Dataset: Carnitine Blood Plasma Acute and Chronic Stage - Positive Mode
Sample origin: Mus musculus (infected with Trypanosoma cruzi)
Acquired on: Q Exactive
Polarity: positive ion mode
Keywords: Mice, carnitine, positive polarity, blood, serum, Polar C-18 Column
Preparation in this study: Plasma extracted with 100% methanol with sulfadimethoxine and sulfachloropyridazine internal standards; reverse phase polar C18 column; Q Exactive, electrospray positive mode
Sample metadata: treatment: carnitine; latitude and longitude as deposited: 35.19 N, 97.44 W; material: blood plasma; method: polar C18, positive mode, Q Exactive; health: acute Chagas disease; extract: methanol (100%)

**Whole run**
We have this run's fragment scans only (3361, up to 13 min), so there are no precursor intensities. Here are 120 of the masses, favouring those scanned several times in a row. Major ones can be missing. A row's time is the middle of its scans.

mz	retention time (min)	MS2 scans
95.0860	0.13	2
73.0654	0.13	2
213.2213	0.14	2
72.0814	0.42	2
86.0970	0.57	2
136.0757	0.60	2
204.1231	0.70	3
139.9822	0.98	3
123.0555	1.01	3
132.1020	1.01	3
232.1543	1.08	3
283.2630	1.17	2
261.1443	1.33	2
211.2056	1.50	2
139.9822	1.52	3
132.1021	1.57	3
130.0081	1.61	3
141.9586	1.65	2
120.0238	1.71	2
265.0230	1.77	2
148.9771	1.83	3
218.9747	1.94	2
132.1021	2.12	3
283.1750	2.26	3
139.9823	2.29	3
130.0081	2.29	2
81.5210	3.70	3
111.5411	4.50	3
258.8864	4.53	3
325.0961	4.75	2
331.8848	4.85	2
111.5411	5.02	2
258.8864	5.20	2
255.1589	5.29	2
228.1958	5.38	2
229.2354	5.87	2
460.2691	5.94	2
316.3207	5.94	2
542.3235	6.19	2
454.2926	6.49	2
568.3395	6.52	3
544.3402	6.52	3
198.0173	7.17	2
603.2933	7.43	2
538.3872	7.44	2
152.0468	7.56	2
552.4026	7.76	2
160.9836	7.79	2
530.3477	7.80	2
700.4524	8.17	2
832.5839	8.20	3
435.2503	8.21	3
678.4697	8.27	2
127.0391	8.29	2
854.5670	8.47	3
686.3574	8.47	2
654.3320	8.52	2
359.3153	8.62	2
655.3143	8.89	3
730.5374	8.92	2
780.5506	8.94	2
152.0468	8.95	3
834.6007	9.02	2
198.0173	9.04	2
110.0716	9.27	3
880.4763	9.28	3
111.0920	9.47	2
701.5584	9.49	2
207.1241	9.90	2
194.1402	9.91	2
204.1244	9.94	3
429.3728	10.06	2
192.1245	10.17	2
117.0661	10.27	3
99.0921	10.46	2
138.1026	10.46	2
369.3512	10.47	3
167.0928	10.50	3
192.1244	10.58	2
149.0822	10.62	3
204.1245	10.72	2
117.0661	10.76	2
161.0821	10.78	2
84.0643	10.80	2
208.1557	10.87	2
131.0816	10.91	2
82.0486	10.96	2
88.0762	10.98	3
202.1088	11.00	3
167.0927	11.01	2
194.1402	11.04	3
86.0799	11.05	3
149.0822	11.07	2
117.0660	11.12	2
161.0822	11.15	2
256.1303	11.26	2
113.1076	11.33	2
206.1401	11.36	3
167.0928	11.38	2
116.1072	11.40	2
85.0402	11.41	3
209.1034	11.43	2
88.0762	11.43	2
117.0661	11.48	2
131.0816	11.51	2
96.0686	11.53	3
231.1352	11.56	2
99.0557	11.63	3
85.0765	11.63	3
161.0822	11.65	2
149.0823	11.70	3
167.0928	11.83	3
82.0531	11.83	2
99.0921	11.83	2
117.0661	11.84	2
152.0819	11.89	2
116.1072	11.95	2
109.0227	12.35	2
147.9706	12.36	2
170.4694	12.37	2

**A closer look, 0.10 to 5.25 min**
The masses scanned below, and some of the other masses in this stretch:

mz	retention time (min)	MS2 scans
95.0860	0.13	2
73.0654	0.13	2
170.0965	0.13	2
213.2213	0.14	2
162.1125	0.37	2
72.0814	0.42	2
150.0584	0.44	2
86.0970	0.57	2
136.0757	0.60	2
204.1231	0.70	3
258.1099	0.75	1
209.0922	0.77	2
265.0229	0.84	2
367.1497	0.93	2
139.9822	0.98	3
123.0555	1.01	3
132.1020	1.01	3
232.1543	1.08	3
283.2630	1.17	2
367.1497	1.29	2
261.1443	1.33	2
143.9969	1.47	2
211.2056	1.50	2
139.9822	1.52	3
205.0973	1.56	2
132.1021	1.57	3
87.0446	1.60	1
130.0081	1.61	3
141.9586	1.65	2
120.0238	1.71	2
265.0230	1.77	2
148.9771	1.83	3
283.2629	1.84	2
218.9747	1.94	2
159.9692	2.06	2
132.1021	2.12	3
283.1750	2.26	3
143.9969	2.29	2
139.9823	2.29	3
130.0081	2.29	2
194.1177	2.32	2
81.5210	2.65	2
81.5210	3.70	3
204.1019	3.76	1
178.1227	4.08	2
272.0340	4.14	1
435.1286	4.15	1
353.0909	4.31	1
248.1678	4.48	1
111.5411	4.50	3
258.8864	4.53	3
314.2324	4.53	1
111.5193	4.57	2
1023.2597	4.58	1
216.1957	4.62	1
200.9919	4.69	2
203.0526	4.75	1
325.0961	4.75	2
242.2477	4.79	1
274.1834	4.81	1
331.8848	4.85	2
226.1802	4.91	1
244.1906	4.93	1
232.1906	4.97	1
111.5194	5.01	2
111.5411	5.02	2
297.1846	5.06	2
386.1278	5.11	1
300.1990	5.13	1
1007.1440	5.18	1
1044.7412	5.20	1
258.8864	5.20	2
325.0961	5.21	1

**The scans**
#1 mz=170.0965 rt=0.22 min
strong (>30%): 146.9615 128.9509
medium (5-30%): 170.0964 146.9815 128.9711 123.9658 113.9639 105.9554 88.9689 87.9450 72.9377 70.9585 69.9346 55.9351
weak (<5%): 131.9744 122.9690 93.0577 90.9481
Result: Ion formula C12H12N+; adduct and structure open. Some main peaks are unassigned, so the spectrum may be mixed.

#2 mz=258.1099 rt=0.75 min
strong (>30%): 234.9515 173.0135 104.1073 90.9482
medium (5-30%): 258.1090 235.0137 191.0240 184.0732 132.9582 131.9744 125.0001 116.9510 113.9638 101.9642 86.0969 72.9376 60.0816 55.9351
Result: Best ion formula, uncertain: C8H21NO6P+. Some main peaks are unassigned, so the spectrum may be mixed.

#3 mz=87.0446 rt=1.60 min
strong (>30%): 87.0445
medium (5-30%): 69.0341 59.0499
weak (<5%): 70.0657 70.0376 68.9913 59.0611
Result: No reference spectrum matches. No formula scored well. Neutral losses: H2O to 69.0341, CO to 59.0499. Small ions: 69.0341 C4H5O+, 59.0499 C3H7O+.

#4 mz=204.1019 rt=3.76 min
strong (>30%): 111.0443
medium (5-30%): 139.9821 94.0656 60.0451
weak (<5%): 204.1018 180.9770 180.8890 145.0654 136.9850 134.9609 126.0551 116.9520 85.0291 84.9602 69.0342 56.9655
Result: [M+H]+ of C12H13NO2; best candidate, uncertain: [5-(anilinomethyl)furan-2-yl]methanol, OCc1ccc(CNc2ccccc2)o1. Confidence 0.54.
Chance of each structure for C12H13NO2 [M+H]+:
[5-(anilinomethyl)furan-2-yl]methanol, OCc1ccc(CNc2ccccc2)o1 0.54
3-[(phenylamino)methylidene]pentane-2,4-dione, CC(=O)C(=CNc1ccccc1)C(C)=O 0.04
something else 0.42
Peak formulas, by exact mass:
204.1018 = C12H14NO2+ (precursor)
111.0443 = C6H7O2+ (loss of C6H7N)
94.0656 = C6H8N+
60.0451 = C2H6NO+

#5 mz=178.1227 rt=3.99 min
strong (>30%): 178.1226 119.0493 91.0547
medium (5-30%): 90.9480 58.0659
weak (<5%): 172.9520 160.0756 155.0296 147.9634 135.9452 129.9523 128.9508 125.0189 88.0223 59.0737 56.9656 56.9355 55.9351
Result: Best ion formula, uncertain: C11H16NO+. This spectrum alone may not be enough to confirm it. Confidence 0.77.
Peak formulas, by exact mass:
178.1226 = C11H16NO+ (precursor)
119.0493 = C8H7O+ (loss of C3H9N)
91.0547 = C7H7+ (loss of C4H9NO)
58.0659 = C3H8N+

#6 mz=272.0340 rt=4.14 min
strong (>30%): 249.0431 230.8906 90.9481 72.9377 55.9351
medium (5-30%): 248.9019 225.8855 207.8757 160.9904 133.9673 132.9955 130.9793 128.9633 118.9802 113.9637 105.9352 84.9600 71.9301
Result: Reads as inorganic or metal-containing ion. Confidence 0.80.

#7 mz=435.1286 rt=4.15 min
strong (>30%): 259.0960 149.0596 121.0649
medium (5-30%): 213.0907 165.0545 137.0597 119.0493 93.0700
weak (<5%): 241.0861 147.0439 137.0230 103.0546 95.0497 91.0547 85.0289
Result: Ion formula C21H23O10+; adduct and structure open. Confidence 1.00.
Peak formulas, by exact mass:
259.0960 = C15H15O4+
213.0907 = C14H13O2+
165.0545 = C9H9O3+
149.0596 = C9H9O2+
137.0597 = C8H9O2+
121.0649 = C8H9O+
119.0493 = C8H7O+
93.0700 = C7H9+

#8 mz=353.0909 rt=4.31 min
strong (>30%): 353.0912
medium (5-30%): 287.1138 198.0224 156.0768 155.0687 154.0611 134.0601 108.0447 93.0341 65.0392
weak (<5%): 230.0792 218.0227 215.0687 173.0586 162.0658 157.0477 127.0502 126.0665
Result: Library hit: N4-Acetylsulfadimethoxine; C14H16N4O5S; [M+H]+; COc1cc(OC)nc(NS(=O)(=O)c2ccc(NC(C)=O)cc2)n1. Belongs to Benzene and substituted derivatives.
Peak formulas, by exact mass:
353.0912 = C14H17N4O5S+ (precursor)
287.1138 = C14H15N4O3+ (loss of H2O2S)
215.0687 = C11H9N3O2+•
198.0224 = C8H8NO3S+ (piece *S(=O)(=O)c1ccc(NC(C)=O)cc1)
173.0586 = C9H7N3O+•
162.0658 = C8H8N3O+
157.0477 = C5H7N3O3+•
156.0768 = C6H10N3O2+ (piece *Nc1nc(OC)cc(OC)n1)
155.0687 = C6H9N3O2+•
154.0611 = C6H8N3O2+ (piece *Nc1nc(OC)cc(OC)n1)
134.0601 = C8H8NO+ (piece *c1ccc(NC(C)=O)cc1)
127.0502 = C5H7N2O2+
126.0665 = C5H8N3O+
108.0447 = C6H6NO+
93.0341 = C6H5O+
65.0392 = C5H5+

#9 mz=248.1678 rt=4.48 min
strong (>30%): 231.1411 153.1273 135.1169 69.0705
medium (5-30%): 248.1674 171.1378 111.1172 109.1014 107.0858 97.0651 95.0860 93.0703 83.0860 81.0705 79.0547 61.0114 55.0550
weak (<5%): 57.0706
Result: Ion formula C12H26NO2S+; adduct and structure open. Confidence 0.98.
Peak formulas, by exact mass:
248.1674 = C12H26NO2S+ (precursor)
231.1411 = C12H23O2S+ (loss of NH3)
171.1378 = C10H19O2+ (loss of C2H7NS)
153.1273 = C10H17O+
135.1169 = C10H15+
111.1172 = C8H15+
109.1014 = C8H13+
107.0858 = C8H11+
97.0651 = C6H9O+
95.0860 = C7H11+
93.0703 = C7H9+
83.0860 = C6H11+
81.0705 = C6H9+
79.0547 = C6H7+
69.0705 = C5H9+
61.0114 = C2H5S+
57.0706 = C4H9+
55.0550 = C4H7+

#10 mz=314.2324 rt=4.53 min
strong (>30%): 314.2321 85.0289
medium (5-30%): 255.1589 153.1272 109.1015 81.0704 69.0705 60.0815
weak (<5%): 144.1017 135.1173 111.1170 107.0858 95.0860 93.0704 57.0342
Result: CAR 10:1, C17H31NO4, [M+H]+; acylcarnitine by its class-specific fragments.
Peak formulas, by exact mass:
314.2321 = C17H32NO4+ (precursor)
255.1589 = C14H23O4+ (loss of C3H9N)
153.1272 = C10H17O+
109.1015 = C8H13+
85.0289 = C4H5O2+
81.0704 = C6H9+
69.0705 = C5H9+
60.0815 = C3H10N+

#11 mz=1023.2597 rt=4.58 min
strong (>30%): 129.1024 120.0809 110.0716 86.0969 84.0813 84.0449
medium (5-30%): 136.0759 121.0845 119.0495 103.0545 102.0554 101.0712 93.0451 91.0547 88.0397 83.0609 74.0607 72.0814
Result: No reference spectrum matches. No formula scored well. Small ions: 136.0759 C8H10NO+, 129.1024 C6H13N2O+, 120.0809 C8H10N+, 110.0716 C5H8N3+, 103.0545 C8H7+, 102.0554 C4H8NO2+, 101.0712 C4H9N2O+, 93.0451 C5H5N2+, 91.0547 C7H7+, 88.0397 C3H6NO2+, 86.0969 C5H12N+, 84.0813 C5H10N+, 84.0449 C4H6NO+, 83.0609 C4H7N2+, 74.0607 C3H8NO+, 72.0814 C4H10N+.

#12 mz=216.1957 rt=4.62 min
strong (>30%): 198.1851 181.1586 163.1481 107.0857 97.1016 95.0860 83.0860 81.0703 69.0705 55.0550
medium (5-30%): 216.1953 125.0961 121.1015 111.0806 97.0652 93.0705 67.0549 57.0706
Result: Ion formula C12H26NO2+; adduct and structure open. Confidence 1.00. Class: Fatty Acyls.
Peak formulas, by exact mass:
216.1953 = C12H26NO2+ (precursor)
198.1851 = C12H24NO+ (loss of H2O)
181.1586 = C12H21O+ (loss of H2O + NH3)
163.1481 = C12H19+ (loss of 2 H2O + NH3)
121.1015 = C9H13+
111.0806 = C7H11O+
107.0857 = C8H11+
97.1016 = C7H13+
97.0652 = C6H9O+
95.0860 = C7H11+
93.0705 = C7H9+
83.0860 = C6H11+
81.0703 = C6H9+
69.0705 = C5H9+
67.0549 = C5H7+
57.0706 = C4H9+
55.0550 = C4H7+

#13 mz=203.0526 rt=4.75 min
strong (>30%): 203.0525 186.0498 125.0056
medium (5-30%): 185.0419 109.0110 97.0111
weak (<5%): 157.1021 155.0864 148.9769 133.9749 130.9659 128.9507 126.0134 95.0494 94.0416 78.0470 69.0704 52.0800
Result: C12H10OS, seen as [M+H]+. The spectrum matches Diphenylsulfoxide, O=S(c1ccccc1)c1ccccc1 (MSI level 2). Isomers are not excluded.
Peak formulas, by exact mass:
203.0525 = C12H11OS+ (precursor)
186.0498 = C12H10S+•
185.0419 = C12H9S+ (loss of H2O)
155.0864 = C12H11+ (loss of OS)
125.0056 = C6H5OS+ (piece *S(=O)c1ccccc1)
109.0110 = C6H5S+ (loss of C6H6O)
97.0111 = C5H5S+
95.0494 = C6H7O+

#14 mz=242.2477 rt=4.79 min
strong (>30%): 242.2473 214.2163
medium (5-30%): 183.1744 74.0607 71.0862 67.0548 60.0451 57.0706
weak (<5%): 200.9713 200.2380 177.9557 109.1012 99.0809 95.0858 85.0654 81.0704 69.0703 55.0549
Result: Likely formula C15H31NO ([M+H]+, ion C15H32NO+). Confidence 0.88.
Peak formulas, by exact mass:
242.2473 = C15H32NO+ (precursor)
214.2163 = C13H28NO+ (loss of C2H4)
183.1744 = C12H23O+ (loss of C3H9N)
109.1012 = C8H13+
95.0858 = C7H11+
85.0654 = C5H9O+
81.0704 = C6H9+
74.0607 = C3H8NO+
71.0862 = C5H11+
69.0703 = C5H9+
67.0548 = C5H7+
60.0451 = C2H6NO+
57.0706 = C4H9+
55.0549 = C4H7+

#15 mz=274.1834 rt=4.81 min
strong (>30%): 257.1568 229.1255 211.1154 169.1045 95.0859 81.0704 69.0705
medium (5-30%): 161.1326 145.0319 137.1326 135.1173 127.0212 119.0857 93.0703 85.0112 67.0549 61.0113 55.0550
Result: Ion formula C14H28NO2S+; adduct and structure open. Confidence 0.93.
Peak formulas, by exact mass:
257.1568 = C14H25O2S+ (loss of NH3)
229.1255 = C12H21O2S+ (loss of C2H7N)
211.1154 = C12H19OS+
169.1045 = C10H17S+
161.1326 = C12H17+
145.0319 = C6H9O2S+
137.1326 = C10H17+
135.1173 = C10H15+
127.0212 = C6H7OS+
119.0857 = C9H11+
95.0859 = C7H11+
93.0703 = C7H9+
85.0112 = C4H5S+
81.0704 = C6H9+
69.0705 = C5H9+
67.0549 = C5H7+
61.0113 = C2H5S+
55.0550 = C4H7+

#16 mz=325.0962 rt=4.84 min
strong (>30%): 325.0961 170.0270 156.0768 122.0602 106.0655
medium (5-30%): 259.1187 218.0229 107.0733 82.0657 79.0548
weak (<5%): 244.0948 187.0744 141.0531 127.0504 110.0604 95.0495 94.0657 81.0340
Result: Likely formula C13H16N4O4S ([M+H]+, ion C13H17N4O4S+). Confidence 0.99. Class: Benzene and substituted derivatives.
Chance of each structure for C13H16N4O4S [M+H]+:
CNc1ccc(S(=O)(=O)Nc2cc(OC)nc(OC)n2)cc1 (in silico) 0.15
something else 0.85
Peak formulas, by exact mass:
325.0961 = C13H17N4O4S+ (precursor)
259.1187 = C13H15N4O2+ (loss of H2O2S)
218.0229 = C6H8N3O4S+
170.0270 = C7H8NO2S+
156.0768 = C6H10N3O2+
127.0504 = C5H7N2O2+
122.0602 = C7H8NO+
110.0604 = C6H8NO+
106.0655 = C7H8N+
82.0657 = C5H8N+
81.0340 = C5H5O+
79.0548 = C6H7+

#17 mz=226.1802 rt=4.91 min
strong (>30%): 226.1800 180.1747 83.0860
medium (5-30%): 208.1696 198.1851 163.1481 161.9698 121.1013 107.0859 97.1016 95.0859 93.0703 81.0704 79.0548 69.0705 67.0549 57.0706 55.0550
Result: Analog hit: FA 13:1;O2 | [M+H-H2O]+ | delta -0.9840 | +HN -O. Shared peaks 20, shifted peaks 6. That gives C13H24NO2+. Probably O replaced by NH (such as acid to amide); the site is not known. The scaffold is a hypothesis.
Peak formulas, by exact mass:
226.1800 = C13H24NO2+ (precursor)
180.1747 = C12H22N+ (loss of CH2O2)
163.1481 = C12H19+ (loss of CH5NO2)
121.1013 = C9H13+
107.0859 = C8H11+
97.1016 = C7H13+
95.0859 = C7H11+
93.0703 = C7H9+
83.0860 = C6H11+
81.0704 = C6H9+
79.0548 = C6H7+
69.0705 = C5H9+
67.0549 = C5H7+
57.0706 = C4H9+
55.0550 = C4H7+

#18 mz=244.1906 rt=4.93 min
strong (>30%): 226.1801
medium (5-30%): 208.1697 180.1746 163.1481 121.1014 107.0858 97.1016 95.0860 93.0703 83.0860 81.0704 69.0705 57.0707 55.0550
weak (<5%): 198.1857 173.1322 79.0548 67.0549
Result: Likely formula C13H25NO3 ([M+H]+, ion C13H26NO3+). Confidence 0.98. Class: Fatty Acyls.
Chance of each structure for C13H25NO3 [M+H]+:
13-amino-13-oxotridecanoic acid, NC(=O)CCCCCCCCCCCC(=O)O (in silico) 0.21
something else 0.79
Peak formulas, by exact mass:
226.1801 = C13H24NO2+ (loss of H2O)
208.1697 = C13H22NO+ (loss of 2 H2O)
198.1857 = C12H24NO+ (loss of CH2O2)
180.1746 = C12H22N+ (loss of CH2O2 + H2O)
163.1481 = C12H19+
121.1014 = C9H13+
107.0858 = C8H11+
97.1016 = C7H13+
95.0860 = C7H11+
93.0703 = C7H9+
83.0860 = C6H11+
81.0704 = C6H9+
79.0548 = C6H7+
69.0705 = C5H9+
67.0549 = C5H7+
57.0707 = C4H9+
55.0550 = C4H7+

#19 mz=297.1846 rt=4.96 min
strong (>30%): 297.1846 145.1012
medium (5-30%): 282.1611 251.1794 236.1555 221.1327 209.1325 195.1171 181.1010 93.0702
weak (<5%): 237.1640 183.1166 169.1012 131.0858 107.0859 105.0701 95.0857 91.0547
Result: Ion formula C20H25O2+; adduct and structure open. Confidence 1.00. Class: Prenol lipids.
Peak formulas, by exact mass:
297.1846 = C20H25O2+ (precursor)
282.1611 = C19H22O2+•
251.1794 = C19H23+ (loss of CH2O2)
237.1640 = C18H21+ (loss of C2H4O2)
221.1327 = C17H17+ (loss of C3H8O2)
209.1325 = C16H17+ (loss of C4H8O2)
195.1171 = C15H15+
183.1166 = C14H15+
181.1010 = C14H13+
169.1012 = C13H13+
145.1012 = C11H13+
131.0858 = C10H11+
107.0859 = C8H11+
105.0701 = C8H9+
95.0857 = C7H11+
93.0702 = C7H9+
91.0547 = C7H7+

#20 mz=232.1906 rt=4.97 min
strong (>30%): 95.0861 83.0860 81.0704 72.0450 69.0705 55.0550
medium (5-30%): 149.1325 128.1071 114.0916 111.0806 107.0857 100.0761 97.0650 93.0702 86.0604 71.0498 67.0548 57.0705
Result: Ion formula C12H26NO3+; adduct and structure open. Confidence 0.91.
Peak formulas, by exact mass:
149.1325 = C11H17+
128.1071 = C7H14NO+
114.0916 = C6H12NO+
111.0806 = C7H11O+
107.0857 = C8H11+
100.0761 = C5H10NO+
97.0650 = C6H9O+
95.0861 = C7H11+
93.0702 = C7H9+
86.0604 = C4H8NO+
83.0860 = C6H11+
81.0704 = C6H9+
72.0450 = C3H6NO+
71.0498 = C4H7O+
69.0705 = C5H9+
67.0548 = C5H7+
57.0705 = C4H9+
55.0550 = C4H7+

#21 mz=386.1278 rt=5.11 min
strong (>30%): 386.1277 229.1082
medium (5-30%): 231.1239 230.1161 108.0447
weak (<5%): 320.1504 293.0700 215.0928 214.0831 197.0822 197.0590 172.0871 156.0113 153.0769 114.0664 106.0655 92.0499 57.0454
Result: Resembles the [M+H]+ spectrum of Sulfapyrazole (Cc1cc(NS(=O)(=O)c2ccc(N)cc2)n(-c2ccccc2)n1, m/z 329.1067); the precursor differs by +C2H3NO. 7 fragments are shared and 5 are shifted. Ion C18H20N5O3S+, neutral C18H19N5O3S. The formula is firmer than the structure.
Peak formulas, by exact mass:
386.1277 = C18H20N5O3S+ (precursor)
293.0700 = C12H13N4O3S+ (loss of C6H7N)
231.1239 = C12H15N4O+
230.1161 = C12H14N4O+•
229.1082 = C12H13N4O+
215.0928 = C11H11N4O+
172.0871 = C10H10N3+
156.0113 = C6H6NO2S+
108.0447 = C6H6NO+
106.0655 = C7H8N+
92.0499 = C6H6N+

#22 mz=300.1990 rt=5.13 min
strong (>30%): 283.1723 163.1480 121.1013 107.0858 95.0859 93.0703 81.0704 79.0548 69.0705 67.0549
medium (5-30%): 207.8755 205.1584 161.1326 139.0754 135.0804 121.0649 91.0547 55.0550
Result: Ion formula C16H30NO2S+; adduct and structure open. Confidence 0.93.
Peak formulas, by exact mass:
283.1723 = C16H27O2S+ (loss of NH3)
205.1584 = C14H21O+
163.1480 = C12H19+
161.1326 = C12H17+
139.0754 = C8H11O2+
135.0804 = C9H11O+
121.1013 = C9H13+
121.0649 = C8H9O+
107.0858 = C8H11+
95.0859 = C7H11+
93.0703 = C7H9+
91.0547 = C7H7+
81.0704 = C6H9+
79.0548 = C6H7+
69.0705 = C5H9+
67.0549 = C5H7+
55.0550 = C4H7+

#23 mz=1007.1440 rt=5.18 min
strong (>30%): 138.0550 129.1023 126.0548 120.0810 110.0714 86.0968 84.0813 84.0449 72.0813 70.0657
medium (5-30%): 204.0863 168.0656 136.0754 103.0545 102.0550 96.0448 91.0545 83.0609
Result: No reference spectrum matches. No formula scored well. Small ions: 120.0810 C8H10N+, 110.0714 C5H8N3+, 103.0545 C8H7+, 102.0550 C4H8NO2+, 96.0448 C5H6NO+, 91.0545 C7H7+, 86.0968 C5H12N+, 84.0813 C5H10N+, 84.0449 C4H6NO+, 83.0609 C4H7N2+, 72.0813 C4H10N+, 70.0657 C4H8N+.

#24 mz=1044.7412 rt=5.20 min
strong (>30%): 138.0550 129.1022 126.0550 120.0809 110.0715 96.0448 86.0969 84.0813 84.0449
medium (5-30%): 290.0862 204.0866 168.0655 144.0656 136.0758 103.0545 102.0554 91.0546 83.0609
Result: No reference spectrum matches. No formula scored well. Small ions: 144.0656 C6H10NO3+, 136.0758 C8H10NO+, 120.0809 C8H10N+, 110.0715 C5H8N3+, 103.0545 C8H7+, 102.0554 C4H8NO2+, 96.0448 C5H6NO+, 91.0546 C7H7+, 86.0969 C5H12N+, 84.0813 C5H10N+, 84.0449 C4H6NO+, 83.0609 C4H7N2+.

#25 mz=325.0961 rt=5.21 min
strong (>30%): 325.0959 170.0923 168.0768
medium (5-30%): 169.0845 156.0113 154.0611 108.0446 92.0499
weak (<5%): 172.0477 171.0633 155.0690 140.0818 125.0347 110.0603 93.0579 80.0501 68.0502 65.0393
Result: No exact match. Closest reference: Sulfametomidine, COc1cc(NS(=O)(=O)c2ccc(N)cc2)nc(C)n1 ([M+H]+ 295.0859), shifted by +30.0106 (+CH2O). (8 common, 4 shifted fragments) Likely C13H16N4O4S, observed as [M+H]+. The scaffold is a hypothesis.
Peak formulas, by exact mass:
325.0959 = C13H17N4O4S+ (precursor)
170.0923 = C7H12N3O2+
169.0845 = C7H11N3O2+•
168.0768 = C7H10N3O2+
156.0113 = C6H6NO2S+
140.0818 = C6H10N3O+
110.0603 = C6H8NO+
108.0446 = C6H6NO+
92.0499 = C6H6N+
80.0501 = C5H6N+
68.0502 = C4H6N+
65.0393 = C5H5+

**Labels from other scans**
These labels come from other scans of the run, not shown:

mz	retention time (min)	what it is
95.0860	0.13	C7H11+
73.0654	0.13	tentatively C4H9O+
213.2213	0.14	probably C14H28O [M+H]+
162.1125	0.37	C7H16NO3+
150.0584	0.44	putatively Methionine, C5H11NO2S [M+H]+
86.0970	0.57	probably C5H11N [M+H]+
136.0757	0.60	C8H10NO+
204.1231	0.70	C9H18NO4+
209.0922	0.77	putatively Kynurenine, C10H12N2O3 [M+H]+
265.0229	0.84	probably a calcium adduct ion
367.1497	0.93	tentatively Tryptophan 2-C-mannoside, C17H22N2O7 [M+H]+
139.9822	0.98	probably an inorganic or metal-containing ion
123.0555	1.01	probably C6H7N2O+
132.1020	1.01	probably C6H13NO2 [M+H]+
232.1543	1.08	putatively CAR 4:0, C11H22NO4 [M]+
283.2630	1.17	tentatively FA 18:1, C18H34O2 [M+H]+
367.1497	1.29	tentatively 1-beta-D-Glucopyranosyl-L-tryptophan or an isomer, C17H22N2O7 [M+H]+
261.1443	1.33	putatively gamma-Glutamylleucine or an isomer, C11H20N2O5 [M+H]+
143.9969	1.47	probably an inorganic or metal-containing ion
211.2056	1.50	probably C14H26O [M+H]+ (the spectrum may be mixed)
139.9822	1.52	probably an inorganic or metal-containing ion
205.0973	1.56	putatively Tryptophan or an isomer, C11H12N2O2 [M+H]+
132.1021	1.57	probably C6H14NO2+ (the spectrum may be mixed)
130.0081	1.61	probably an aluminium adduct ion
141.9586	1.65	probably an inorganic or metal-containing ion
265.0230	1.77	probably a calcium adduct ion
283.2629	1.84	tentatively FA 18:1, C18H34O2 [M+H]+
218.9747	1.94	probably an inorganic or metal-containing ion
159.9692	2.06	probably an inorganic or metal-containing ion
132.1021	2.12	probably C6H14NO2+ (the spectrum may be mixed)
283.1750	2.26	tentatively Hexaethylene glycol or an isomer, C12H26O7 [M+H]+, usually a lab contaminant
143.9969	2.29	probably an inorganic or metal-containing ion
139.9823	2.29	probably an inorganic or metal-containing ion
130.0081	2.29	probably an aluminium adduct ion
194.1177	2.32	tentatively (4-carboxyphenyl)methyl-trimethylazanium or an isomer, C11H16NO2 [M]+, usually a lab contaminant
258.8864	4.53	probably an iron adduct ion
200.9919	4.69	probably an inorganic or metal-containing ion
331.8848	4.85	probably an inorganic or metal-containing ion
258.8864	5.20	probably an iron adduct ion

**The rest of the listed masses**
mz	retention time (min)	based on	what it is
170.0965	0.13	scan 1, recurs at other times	probably C12H12N+ (the spectrum may be mixed) (perhaps background, or a peak's tail)
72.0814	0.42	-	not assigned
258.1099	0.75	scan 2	tentatively C8H21NO6P+ (the spectrum may be mixed)
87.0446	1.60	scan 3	not assigned
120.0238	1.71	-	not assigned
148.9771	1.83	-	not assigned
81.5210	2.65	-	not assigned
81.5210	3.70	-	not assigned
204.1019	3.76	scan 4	tentatively [5-(anilinomethyl)furan-2-yl]methanol, C12H13NO2 [M+H]+
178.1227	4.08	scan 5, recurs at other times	tentatively C11H16NO+ (perhaps background, or a peak's tail)
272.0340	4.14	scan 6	probably an inorganic or metal-containing ion
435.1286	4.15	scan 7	C21H23O10+
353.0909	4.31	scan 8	putatively N4-Acetylsulfadimethoxine, C14H16N4O5S [M+H]+
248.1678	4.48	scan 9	C12H26NO2S+
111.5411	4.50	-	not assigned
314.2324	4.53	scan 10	CAR 10:1, C17H31NO4 [M+H]+
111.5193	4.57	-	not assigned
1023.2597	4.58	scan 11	not assigned
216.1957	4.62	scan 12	C12H26NO2+
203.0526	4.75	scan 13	putatively Diphenylsulfoxide, C12H10OS [M+H]+, usually a lab contaminant
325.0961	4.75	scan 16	probably C13H16N4O4S [M+H]+
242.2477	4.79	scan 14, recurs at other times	probably C15H31NO [M+H]+ (perhaps background, or a peak's tail)
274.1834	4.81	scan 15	C14H28NO2S+
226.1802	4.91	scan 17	C13H24NO2+
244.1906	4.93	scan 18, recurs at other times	probably C13H25NO3 [M+H]+ (perhaps background, or a peak's tail)
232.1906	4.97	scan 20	C12H26NO3+
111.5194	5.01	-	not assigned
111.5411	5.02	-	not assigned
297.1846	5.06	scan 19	C20H25O2+
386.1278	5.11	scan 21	probably C18H19N5O3S [M+H]+
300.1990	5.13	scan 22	C16H30NO2S+
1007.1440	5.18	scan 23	not assigned
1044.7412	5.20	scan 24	not assigned
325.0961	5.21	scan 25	probably C13H16N4O4S [M+H]+